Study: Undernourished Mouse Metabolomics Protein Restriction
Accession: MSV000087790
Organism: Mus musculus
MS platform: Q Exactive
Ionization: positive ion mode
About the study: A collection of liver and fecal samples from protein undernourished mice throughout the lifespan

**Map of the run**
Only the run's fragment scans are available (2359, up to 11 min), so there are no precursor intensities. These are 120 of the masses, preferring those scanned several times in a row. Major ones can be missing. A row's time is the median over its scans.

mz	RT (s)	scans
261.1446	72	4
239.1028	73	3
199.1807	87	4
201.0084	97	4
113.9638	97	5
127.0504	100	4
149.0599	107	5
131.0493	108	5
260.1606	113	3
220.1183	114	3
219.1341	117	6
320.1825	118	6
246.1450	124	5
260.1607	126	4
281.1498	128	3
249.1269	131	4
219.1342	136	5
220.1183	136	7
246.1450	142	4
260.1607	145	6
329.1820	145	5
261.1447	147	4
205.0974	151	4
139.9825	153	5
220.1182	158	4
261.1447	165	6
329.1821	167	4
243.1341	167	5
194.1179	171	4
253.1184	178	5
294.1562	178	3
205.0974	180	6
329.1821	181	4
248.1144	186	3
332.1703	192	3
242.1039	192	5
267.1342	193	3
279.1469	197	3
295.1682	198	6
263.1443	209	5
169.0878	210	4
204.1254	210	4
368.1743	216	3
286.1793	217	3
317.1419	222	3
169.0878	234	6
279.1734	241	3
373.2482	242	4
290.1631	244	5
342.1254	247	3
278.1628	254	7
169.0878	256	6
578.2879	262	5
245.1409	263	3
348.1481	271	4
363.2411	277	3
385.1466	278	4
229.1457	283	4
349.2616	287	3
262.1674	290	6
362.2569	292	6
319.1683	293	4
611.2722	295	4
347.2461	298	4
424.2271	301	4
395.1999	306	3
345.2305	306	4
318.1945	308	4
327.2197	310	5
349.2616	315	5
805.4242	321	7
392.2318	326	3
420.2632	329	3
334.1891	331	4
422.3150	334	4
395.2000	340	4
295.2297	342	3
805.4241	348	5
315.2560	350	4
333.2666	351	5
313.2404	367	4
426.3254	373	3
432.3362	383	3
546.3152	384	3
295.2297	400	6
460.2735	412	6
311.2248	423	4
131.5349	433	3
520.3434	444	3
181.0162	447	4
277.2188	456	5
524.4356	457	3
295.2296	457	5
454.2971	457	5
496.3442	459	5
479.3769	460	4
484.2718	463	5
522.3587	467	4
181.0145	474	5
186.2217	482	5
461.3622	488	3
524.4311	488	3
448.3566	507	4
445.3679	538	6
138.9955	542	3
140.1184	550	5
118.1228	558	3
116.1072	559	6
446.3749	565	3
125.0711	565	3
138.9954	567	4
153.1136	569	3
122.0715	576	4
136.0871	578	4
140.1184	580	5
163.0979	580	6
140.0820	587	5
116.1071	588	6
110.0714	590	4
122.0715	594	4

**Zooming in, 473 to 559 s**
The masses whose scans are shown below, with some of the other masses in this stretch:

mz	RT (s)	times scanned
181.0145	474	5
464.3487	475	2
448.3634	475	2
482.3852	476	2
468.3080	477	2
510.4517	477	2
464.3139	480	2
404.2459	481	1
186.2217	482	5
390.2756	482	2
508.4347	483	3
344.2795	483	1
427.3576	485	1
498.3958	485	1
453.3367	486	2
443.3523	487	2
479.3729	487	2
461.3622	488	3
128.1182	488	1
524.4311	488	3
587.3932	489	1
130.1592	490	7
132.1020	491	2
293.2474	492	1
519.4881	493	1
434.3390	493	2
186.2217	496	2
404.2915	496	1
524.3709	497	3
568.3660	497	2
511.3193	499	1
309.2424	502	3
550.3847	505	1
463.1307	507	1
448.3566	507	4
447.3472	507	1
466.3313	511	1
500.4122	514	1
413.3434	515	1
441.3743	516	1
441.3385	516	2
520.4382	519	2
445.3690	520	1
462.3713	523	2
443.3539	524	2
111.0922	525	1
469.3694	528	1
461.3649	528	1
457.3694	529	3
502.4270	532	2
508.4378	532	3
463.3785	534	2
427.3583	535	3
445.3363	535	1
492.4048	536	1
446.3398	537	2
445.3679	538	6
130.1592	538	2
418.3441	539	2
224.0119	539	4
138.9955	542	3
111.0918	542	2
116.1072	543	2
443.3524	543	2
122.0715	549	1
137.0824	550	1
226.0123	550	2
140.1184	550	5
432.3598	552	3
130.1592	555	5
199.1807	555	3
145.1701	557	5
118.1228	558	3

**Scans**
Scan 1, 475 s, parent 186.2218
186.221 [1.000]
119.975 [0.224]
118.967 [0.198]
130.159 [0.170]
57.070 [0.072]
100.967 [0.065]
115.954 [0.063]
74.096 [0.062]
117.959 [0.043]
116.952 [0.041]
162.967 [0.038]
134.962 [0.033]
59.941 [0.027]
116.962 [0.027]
Composition C12H28N+; not identified further.

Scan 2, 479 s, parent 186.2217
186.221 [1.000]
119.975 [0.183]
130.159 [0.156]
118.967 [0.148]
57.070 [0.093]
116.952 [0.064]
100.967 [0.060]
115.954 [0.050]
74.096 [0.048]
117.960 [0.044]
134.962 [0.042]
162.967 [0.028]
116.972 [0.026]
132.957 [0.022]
Composition C12H28N+; not identified further.

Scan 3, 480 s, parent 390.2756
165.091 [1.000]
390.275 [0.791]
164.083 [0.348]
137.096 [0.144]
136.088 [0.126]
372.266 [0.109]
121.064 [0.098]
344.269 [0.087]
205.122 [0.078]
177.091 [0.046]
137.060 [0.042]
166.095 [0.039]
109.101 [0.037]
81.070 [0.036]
Ion C24H37O4+, likely [M+H]+ of C24H36O4; structure open. What was isolated is the M+1 isotope of that ion.

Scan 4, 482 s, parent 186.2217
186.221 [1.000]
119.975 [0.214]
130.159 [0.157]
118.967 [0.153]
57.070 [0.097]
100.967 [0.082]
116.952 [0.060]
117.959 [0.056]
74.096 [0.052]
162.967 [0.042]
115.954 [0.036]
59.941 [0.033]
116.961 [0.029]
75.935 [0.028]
Composition C12H28N+; not identified further.

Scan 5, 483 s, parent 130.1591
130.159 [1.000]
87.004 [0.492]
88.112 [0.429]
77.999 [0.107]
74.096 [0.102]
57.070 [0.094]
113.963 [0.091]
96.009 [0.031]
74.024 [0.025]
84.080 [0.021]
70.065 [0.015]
Composition C8H20N+; not identified further. May be an in-source fragment.

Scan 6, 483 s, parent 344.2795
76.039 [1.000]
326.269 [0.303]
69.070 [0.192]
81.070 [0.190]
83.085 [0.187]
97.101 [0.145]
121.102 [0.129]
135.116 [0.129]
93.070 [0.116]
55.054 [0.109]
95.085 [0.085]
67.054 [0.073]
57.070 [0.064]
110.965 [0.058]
Composition C19H38NO4+; not identified further.
Peak assignments: m/z 55.054 C4H7+ | m/z 57.070 C4H9+ | m/z 67.054 C5H7+ | m/z 69.070 C5H9+ | m/z 76.039 C2H6NO2+ | m/z 81.070 C6H9+ | m/z 83.085 C6H11+ | m/z 93.070 C7H9+ | m/z 95.085 C7H11+ | m/z 97.101 C7H13+ | m/z 121.102 C9H13+ | m/z 135.116 C10H15+ | m/z 326.269 C19H36NO3+ (H2O lost)

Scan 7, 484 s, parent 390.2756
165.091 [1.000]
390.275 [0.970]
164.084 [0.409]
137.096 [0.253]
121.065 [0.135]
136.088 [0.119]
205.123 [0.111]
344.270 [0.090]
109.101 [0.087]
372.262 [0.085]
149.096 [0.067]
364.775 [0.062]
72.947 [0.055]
Ion formula probably C24H37O4+. What was isolated is the M+1 isotope of that ion.

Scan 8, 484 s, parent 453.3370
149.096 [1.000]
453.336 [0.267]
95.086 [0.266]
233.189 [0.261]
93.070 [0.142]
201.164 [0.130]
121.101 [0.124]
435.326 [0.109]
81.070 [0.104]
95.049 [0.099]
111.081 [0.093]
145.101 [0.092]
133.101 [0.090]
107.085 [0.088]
Composition C30H45O3+; not identified further.
Peak assignments: m/z 81.070 C6H9+ | m/z 93.070 C7H9+ | m/z 95.049 C6H7O+ | m/z 95.086 C7H11+ | m/z 107.085 C8H11+ | m/z 111.081 C7H11O+ | m/z 121.101 C9H13+ | m/z 133.101 C10H13+ | m/z 145.101 C11H13+ | m/z 149.096 C10H13O+ | m/z 201.164 C15H21+ | m/z 233.189 C16H25O+ | m/z 435.326 C30H43O2+ (H2O lost) | m/z 453.336 C30H45O3+ precursor

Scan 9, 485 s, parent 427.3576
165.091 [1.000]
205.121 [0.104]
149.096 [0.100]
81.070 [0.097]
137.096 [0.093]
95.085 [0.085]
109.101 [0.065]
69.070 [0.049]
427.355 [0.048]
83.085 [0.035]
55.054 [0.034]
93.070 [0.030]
Composition C29H47O2+; not identified further. Class: Prenol lipids. May be an in-source fragment.
Peak assignments: m/z 69.070 C5H9+ | m/z 81.070 C6H9+ | m/z 95.085 C7H11+ | m/z 109.101 C8H13+ | m/z 137.096 C9H13O+ | m/z 149.096 C10H13O+ | m/z 165.091 C10H13O2+ | m/z 205.121 C13H17O2+

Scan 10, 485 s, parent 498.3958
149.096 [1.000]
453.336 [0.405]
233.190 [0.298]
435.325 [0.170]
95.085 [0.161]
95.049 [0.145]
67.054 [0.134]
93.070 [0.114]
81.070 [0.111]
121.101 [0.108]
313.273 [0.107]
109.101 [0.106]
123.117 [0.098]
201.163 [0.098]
Mass differences fit C2H7N to 453.336. Candidate ion formulas, none certain: C32H52NO3+ 0.53. Assuming C32H52NO3+: fragments: 453.336 C30H45O3+, 435.325 C30H43O2+, 313.273 C19H37O3+, 233.190 C16H25O+, 201.163 C15H21+, 149.096 C10H13O+, 123.117 C9H15+, 121.101 C9H13+, 109.101 C8H13+, 95.085 C7H11+, 95.049 C6H7O+, 93.070 C7H9+, 81.070 C6H9+, 67.054 C5H7+. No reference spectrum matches.

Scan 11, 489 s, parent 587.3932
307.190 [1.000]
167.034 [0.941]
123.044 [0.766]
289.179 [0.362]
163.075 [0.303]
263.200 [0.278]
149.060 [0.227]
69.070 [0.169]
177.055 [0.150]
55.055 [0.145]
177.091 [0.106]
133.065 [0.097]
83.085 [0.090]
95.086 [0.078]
[M+H]+ of C35H54O7; a weak lead is Integracin B, CCCC(O)CCCCCCCc1cc(O)cc(O)c1C(=O)OC(CCC)CCCCCCCc1cc(O)cc(O)c1 or something close to it. Class: Benzene and substituted derivatives.
Peak assignments: m/z 55.055 C4H7+ | m/z 69.070 C5H9+ | m/z 83.085 C6H11+ | m/z 95.086 C7H11+ | m/z 123.044 C7H7O2+ | m/z 133.065 C9H9O+ | m/z 149.060 C9H9O2+ | m/z 163.075 C10H11O2+ | m/z 167.034 C8H7O4+ | m/z 177.055 C10H9O3+ | m/z 177.091 C11H13O2+ | m/z 263.200 C17H27O2+ | m/z 289.179 C18H25O3+ | m/z 307.190 C18H27O4+

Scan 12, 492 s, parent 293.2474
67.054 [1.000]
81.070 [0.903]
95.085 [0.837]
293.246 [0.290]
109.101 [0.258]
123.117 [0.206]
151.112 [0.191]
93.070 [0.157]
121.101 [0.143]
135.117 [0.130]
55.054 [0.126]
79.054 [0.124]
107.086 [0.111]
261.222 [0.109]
Tentatively the lipid FA 18:3 methyl ester (C19H32O2, [M+H]+). A better scan would help confirm this.
Peak assignments: m/z 55.054 C4H7+ | m/z 67.054 C5H7+ | m/z 79.054 C6H7+ | m/z 81.070 C6H9+ | m/z 93.070 C7H9+ | m/z 95.085 C7H11+ | m/z 107.086 C8H11+ | m/z 109.101 C8H13+ | m/z 121.101 C9H13+ | m/z 123.117 C9H15+ | m/z 135.117 C10H15+ | m/z 151.112 C10H15O+ | m/z 261.222 C18H29O+ (CH4O lost) | m/z 293.246 C19H33O2+ precursor

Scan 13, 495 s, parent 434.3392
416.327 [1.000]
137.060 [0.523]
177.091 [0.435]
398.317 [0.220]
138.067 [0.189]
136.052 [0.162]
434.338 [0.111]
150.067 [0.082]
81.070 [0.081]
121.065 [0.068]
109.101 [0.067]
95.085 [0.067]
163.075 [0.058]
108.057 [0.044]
Ion C25H44N3O3+; neutral C25H43N3O3, RDBE 6; structure open.
Peak assignments: m/z 81.070 C6H9+ | m/z 95.085 C7H11+ | m/z 108.057 C5H6N3+ | m/z 109.101 C8H13+ | m/z 121.065 C8H9O+ | m/z 136.052 C6H6N3O+ | m/z 137.060 C8H9O2+ | m/z 138.067 C6H8N3O+ | m/z 150.067 C7H8N3O+ | m/z 398.317 C25H40N3O+ (2 H2O lost) | m/z 416.327 C25H42N3O2+ (H2O lost) | m/z 434.338 C25H44N3O3+ precursor

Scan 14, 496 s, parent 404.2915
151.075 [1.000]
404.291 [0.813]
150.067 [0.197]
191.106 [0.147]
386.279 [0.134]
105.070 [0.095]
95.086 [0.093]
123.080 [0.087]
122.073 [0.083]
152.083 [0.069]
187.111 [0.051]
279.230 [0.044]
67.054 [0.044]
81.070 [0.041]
Mass differences fit H2O to 386.279. Candidate ion formulas, none certain: C23H38N3O3+ 0.52. If right, neutral C23H37N3O3, [M+H]+. Assuming C23H38N3O3+: fragment formulas: 386.279 C23H36N3O2+, 152.083 C7H10N3O+, 150.067 C7H8N3O+, 123.080 C8H11O+, 122.073 C6H8N3+, 105.070 C8H9+, 95.086 C7H11+, 81.070 C6H9+, 67.054 C5H7+. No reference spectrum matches.

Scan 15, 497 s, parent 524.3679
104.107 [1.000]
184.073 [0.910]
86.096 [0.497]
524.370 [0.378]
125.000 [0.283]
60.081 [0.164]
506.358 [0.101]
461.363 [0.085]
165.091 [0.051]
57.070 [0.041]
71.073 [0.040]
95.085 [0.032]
C26H55NO7P, seen as [M]+: LPC 18:0. Compound class: lysophosphatidylcholine.
Peak assignments: m/z 60.081 C3H10N+ | m/z 86.096 C5H12N+ | m/z 104.107 C5H14NO+ | m/z 125.000 C2H6O4P+ | m/z 184.073 C5H15NO4P+ | m/z 524.370 C26H55NO7P+ precursor

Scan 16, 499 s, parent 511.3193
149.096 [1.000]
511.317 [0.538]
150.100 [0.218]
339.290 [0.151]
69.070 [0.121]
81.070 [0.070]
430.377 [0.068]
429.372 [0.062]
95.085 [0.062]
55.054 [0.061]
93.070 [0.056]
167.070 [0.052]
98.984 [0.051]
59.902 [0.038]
By mass alone: 69.070 C5H9+, 55.054 C4H7+. Candidate ion formulas, none certain: C30H43N2O5+ 0.15. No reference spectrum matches.

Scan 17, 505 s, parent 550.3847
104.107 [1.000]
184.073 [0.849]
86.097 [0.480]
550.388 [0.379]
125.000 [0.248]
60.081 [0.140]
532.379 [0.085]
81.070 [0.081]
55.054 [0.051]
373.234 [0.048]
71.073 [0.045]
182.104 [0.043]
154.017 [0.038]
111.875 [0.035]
Composition C28H57NO7P+; not identified further. Class: Glycerophospholipids.
Peak assignments: m/z 55.054 C4H7+ | m/z 60.081 C3H10N+ | m/z 81.070 C6H9+ | m/z 86.097 C5H12N+ | m/z 104.107 C5H14NO+ | m/z 125.000 C2H6O4P+ | m/z 184.073 C5H15NO4P+ | m/z 373.234 C16H38O7P+ | m/z 532.379 C28H55NO6P+ (H2O lost) | m/z 550.388 C28H57NO7P+ precursor

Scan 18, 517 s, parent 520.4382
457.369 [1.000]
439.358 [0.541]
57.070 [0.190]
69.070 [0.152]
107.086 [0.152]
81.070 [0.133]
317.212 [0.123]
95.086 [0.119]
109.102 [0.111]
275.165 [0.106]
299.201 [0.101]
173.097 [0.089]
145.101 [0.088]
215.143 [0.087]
Ion C32H58NO4+, likely [M+NH4]+ of C32H54O4; structure open.
Peak assignments: m/z 57.070 C4H9+ | m/z 69.070 C5H9+ | m/z 81.070 C6H9+ | m/z 95.086 C7H11+ | m/z 107.086 C8H11+ | m/z 109.102 C8H13+ | m/z 145.101 C11H13+ | m/z 173.097 C12H13O+ | m/z 215.143 C15H19O+ | m/z 275.165 C17H23O3+ | m/z 439.358 C30H47O2+ | m/z 457.369 C30H49O3+
Structure candidates for C32H54O4 [M+NH4]+, most likely first: diethyl 3,5-didecylbenzene-1,2-dicarboxylate, CCCCCCCCCCc1cc(CCCCCCCCCC)c(C(=O)OCC)c(C(=O)OCC)c1: 0.14 | none of these: 0.86

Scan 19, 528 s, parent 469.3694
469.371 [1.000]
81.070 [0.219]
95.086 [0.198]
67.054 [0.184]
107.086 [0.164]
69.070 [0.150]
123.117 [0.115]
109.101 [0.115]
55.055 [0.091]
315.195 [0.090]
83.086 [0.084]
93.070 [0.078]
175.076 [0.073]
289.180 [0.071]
Composition C31H49O3+; not identified further.
Peak assignments: m/z 55.055 C4H7+ | m/z 67.054 C5H7+ | m/z 69.070 C5H9+ | m/z 81.070 C6H9+ | m/z 83.086 C6H11+ | m/z 93.070 C7H9+ | m/z 95.086 C7H11+ | m/z 107.086 C8H11+ | m/z 109.101 C8H13+ | m/z 123.117 C9H15+ | m/z 175.076 C11H11O2+ | m/z 289.180 C18H25O3+ | m/z 315.195 C20H27O3+ | m/z 469.371 C31H49O3+ precursor

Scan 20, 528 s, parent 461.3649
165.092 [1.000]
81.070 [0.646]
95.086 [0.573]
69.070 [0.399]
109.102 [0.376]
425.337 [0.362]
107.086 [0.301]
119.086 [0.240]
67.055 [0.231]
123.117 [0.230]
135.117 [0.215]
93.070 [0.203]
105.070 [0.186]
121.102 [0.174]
Level 3: related to the [M+H-H2O]+ ion of Panaxatriol, CC1(C)CCCC(C)(C2CCC3(C)C2C(O)CC2C4(C)CCC(O)C(C)(C)C4C(O)CC23C)O1, with +O -CH2 (+1.9793 Da). That gives C29H49O4+. The scaffold is a hypothesis.
Peak assignments: m/z 67.055 C5H7+ | m/z 69.070 C5H9+ | m/z 81.070 C6H9+ | m/z 93.070 C7H9+ | m/z 95.086 C7H11+ | m/z 105.070 C8H9+ | m/z 107.086 C8H11+ | m/z 109.102 C8H13+ | m/z 119.086 C9H11+ | m/z 121.102 C9H13+ | m/z 123.117 C9H15+ | m/z 135.117 C10H15+

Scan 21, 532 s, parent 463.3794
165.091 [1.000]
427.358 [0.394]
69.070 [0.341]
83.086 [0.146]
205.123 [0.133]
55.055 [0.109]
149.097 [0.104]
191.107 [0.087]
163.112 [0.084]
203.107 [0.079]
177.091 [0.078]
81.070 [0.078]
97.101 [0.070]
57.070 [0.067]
[M+H]+ of C29H50O4; a weak lead is Cc1c(C)c2c(c(C)c1O)CCC(C)(CCCC(C)CCCC(C)(O)CCCC(C)(C)O)O2 or something close to it.
Peak assignments: m/z 55.055 C4H7+ | m/z 57.070 C4H9+ | m/z 69.070 C5H9+ | m/z 81.070 C6H9+ | m/z 83.086 C6H11+ | m/z 97.101 C7H13+ | m/z 149.097 C10H13O+ | m/z 163.112 C11H15O+ | m/z 165.091 C10H13O2+ | m/z 177.091 C11H13O2+ | m/z 191.107 C12H15O2+ | m/z 203.107 C13H15O2+ | m/z 205.123 C13H17O2+ | m/z 427.358 C29H47O2+ (2 H2O lost)
Structure candidates for C29H50O4 [M+H]+, most likely first: Cc1c(C)c2c(c(C)c1O)CCC(C)(CCCC(C)CCCC(C)(O)CCCC(C)(C)O)O2: 0.15 | Cc1c(C)c2c(c(C)c1O)CCC(C)(CCCC(C)CC(O)CC(C)CCCC(C)(C)O)O2: 0.05 | none of these: 0.80

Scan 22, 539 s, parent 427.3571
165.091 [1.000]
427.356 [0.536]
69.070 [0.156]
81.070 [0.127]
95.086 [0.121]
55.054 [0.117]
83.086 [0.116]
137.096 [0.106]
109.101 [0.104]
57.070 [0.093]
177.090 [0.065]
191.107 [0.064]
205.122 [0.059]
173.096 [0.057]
Elutes with scan 21, and together they fit one molecule, C29H50O4, as [M+H]+ there and [M+H-2H2O]+ here. From this scan alone: [M+H]+ of C29H46O2; a weak lead is CC(C)=CCCC(C)=CCCC(C)CCCC1(C)CCc2c(C)c(O)c(C)c(C)c2O1 or something close to it. Class: Prenol lipids.
Peak assignments: m/z 55.054 C4H7+ | m/z 57.070 C4H9+ | m/z 69.070 C5H9+ | m/z 81.070 C6H9+ | m/z 83.086 C6H11+ | m/z 95.086 C7H11+ | m/z 109.101 C8H13+ | m/z 137.096 C9H13O+ | m/z 165.091 C10H13O2+ | m/z 173.096 C12H13O+ | m/z 177.090 C11H13O2+ | m/z 191.107 C12H15O2+ | m/z 205.122 C13H17O2+ | m/z 427.356 C29H47O2+ precursor
Structure candidates for C29H46O2 [M+H]+, most likely first: CC(C)=CCCC(C)=CCCC(C)CCCC1(C)CCc2c(C)c(O)c(C)c(C)c2O1: 0.33 | none of these: 0.67

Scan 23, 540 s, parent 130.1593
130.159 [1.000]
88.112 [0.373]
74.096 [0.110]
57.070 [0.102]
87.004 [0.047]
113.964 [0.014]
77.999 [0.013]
Composition C8H20N+; not identified further. Class: Organonitrogen compounds. A better scan would help confirm this.
Peak assignments: m/z 57.070 C4H9+ (C4H11N lost) | m/z 74.096 C4H12N+ (C4H8 lost) | m/z 88.112 C5H14N+ (C3H6 lost) | m/z 130.159 C8H20N+ precursor

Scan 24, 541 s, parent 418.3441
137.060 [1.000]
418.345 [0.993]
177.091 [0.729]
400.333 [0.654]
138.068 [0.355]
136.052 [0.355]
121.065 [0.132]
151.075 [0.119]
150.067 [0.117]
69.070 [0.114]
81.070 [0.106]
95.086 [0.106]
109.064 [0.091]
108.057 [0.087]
Ion formula probably C27H45O3+. What was isolated is the M+1 isotope of that ion.

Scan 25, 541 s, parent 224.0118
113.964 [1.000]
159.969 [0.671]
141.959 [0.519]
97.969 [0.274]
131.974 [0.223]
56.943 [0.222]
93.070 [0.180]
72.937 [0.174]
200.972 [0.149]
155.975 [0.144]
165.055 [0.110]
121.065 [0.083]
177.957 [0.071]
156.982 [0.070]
Likely inorganic or metal-containing ion.

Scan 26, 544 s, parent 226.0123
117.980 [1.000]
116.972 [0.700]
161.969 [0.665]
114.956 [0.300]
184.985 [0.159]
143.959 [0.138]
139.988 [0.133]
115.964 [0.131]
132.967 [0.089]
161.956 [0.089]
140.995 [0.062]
Likely inorganic or metal-containing ion.

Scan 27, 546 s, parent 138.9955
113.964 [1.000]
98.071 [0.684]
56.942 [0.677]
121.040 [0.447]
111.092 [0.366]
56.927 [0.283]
Reads as iron adduct ion (FeC4H7N2+).

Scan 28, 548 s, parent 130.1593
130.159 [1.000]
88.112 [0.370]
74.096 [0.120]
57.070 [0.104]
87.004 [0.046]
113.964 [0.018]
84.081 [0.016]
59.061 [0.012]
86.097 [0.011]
Composition C8H20N+; not identified further. Class: Organonitrogen compounds. A better scan would help confirm this.
Peak assignments: m/z 57.070 C4H9+ (C4H11N lost) | m/z 74.096 C4H12N+ (C4H8 lost) | m/z 88.112 C5H14N+ (C3H6 lost) | m/z 130.159 C8H20N+ precursor

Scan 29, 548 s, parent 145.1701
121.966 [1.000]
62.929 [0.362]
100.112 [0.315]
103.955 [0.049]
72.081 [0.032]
Ion C8H21N2+, likely [M+H]+ of C8H20N2; structure open. Some main peaks are unassigned, so the spectrum may be mixed.

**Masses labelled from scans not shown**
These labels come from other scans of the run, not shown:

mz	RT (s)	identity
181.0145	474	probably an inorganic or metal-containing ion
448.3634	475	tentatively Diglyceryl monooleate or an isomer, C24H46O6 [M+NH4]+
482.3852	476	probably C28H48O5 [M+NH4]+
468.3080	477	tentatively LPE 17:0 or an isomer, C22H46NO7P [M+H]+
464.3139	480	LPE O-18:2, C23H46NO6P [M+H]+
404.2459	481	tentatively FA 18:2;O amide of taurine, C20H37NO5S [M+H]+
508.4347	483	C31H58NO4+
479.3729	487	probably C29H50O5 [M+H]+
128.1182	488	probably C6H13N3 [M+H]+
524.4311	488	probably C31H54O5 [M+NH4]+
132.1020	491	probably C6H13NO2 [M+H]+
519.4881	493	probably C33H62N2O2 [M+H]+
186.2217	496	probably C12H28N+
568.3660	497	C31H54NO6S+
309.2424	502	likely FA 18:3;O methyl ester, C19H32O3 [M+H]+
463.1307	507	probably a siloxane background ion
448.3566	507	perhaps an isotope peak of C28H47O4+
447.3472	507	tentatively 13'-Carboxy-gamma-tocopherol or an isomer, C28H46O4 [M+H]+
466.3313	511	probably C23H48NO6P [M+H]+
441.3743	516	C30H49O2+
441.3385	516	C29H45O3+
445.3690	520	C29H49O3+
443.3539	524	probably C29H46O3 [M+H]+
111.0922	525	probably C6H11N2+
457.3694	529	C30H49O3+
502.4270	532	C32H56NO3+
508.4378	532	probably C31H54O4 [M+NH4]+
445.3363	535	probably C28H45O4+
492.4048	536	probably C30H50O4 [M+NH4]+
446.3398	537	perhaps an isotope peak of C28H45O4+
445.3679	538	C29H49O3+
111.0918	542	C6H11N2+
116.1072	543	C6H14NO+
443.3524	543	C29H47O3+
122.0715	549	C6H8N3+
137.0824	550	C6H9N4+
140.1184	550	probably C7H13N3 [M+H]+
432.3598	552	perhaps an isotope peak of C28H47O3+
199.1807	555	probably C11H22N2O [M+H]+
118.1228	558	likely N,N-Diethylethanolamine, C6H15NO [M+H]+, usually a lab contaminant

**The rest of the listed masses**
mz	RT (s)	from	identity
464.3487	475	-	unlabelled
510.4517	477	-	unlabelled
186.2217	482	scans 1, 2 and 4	probably C12H28N+
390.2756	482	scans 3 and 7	perhaps an isotope peak of C24H37O4+
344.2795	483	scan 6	C19H38NO4+
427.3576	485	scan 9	C29H47O2+
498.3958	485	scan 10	unlabelled
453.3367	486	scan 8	C30H45O3+
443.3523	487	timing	probably [M+H-2H2O]+ of the molecule that gives 479.3729 (C29H50O5)
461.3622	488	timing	probably [M+H-H2O]+ of the molecule that gives 479.3729 (C29H50O5)
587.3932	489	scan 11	tentatively Integracin B or an isomer, C35H54O7 [M+H]+
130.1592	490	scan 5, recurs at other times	probably C8H20N+ (perhaps background, or a peak's tail)
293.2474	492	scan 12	tentatively FA 18:3 methyl ester, C19H32O2 [M+H]+
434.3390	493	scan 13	C25H44N3O3+
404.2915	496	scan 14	unlabelled
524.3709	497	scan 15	putatively LPC 18:0, C26H55NO7P [M]+
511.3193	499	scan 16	unlabelled
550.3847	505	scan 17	C28H57NO7P+
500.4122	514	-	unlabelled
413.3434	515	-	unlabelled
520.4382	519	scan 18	probably C32H54O4 [M+NH4]+
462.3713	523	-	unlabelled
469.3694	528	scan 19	C31H49O3+
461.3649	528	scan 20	C29H49O4+
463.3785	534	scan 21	tentatively Cc1c(C)c2c(c(C)c1O)CCC(C)(CCCC(C)CCCC(C)(O)CCCC(C)(C)O)O2 or an isomer, C29H50O4 [M+H]+
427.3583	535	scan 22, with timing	tentatively CC(C)=CCCC(C)=CCCC(C)CCCC1(C)CCc2c(C)c(O)c(C)c(C)c2O1 or an isomer, C29H46O2 [M+H]+, though it may just be [M+H-2H2O]+ of the molecule that gives 463.3785 (C29H50O4)
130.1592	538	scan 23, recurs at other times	probably C8H20N+ (perhaps background, or a peak's tail)
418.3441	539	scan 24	perhaps an isotope peak of C27H45O3+
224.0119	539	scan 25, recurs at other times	probably an inorganic or metal-containing ion (perhaps background, or a peak's tail)
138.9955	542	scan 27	probably an iron adduct ion
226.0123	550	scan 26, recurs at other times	probably an inorganic or metal-containing ion (perhaps background, or a peak's tail)
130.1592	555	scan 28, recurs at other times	probably C8H20N+ (perhaps background, or a peak's tail)
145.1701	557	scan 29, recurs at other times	probably C8H20N2 [M+H]+ (the spectrum may be mixed) (perhaps background, or a peak's tail)

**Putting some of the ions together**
- At 487 s, 3 masses probably come from one molecule, C29H50O5: 479.3729 [M+H]+, 461.3622 [M+H-H2O]+ and 443.3523 [M+H-2H2O]+.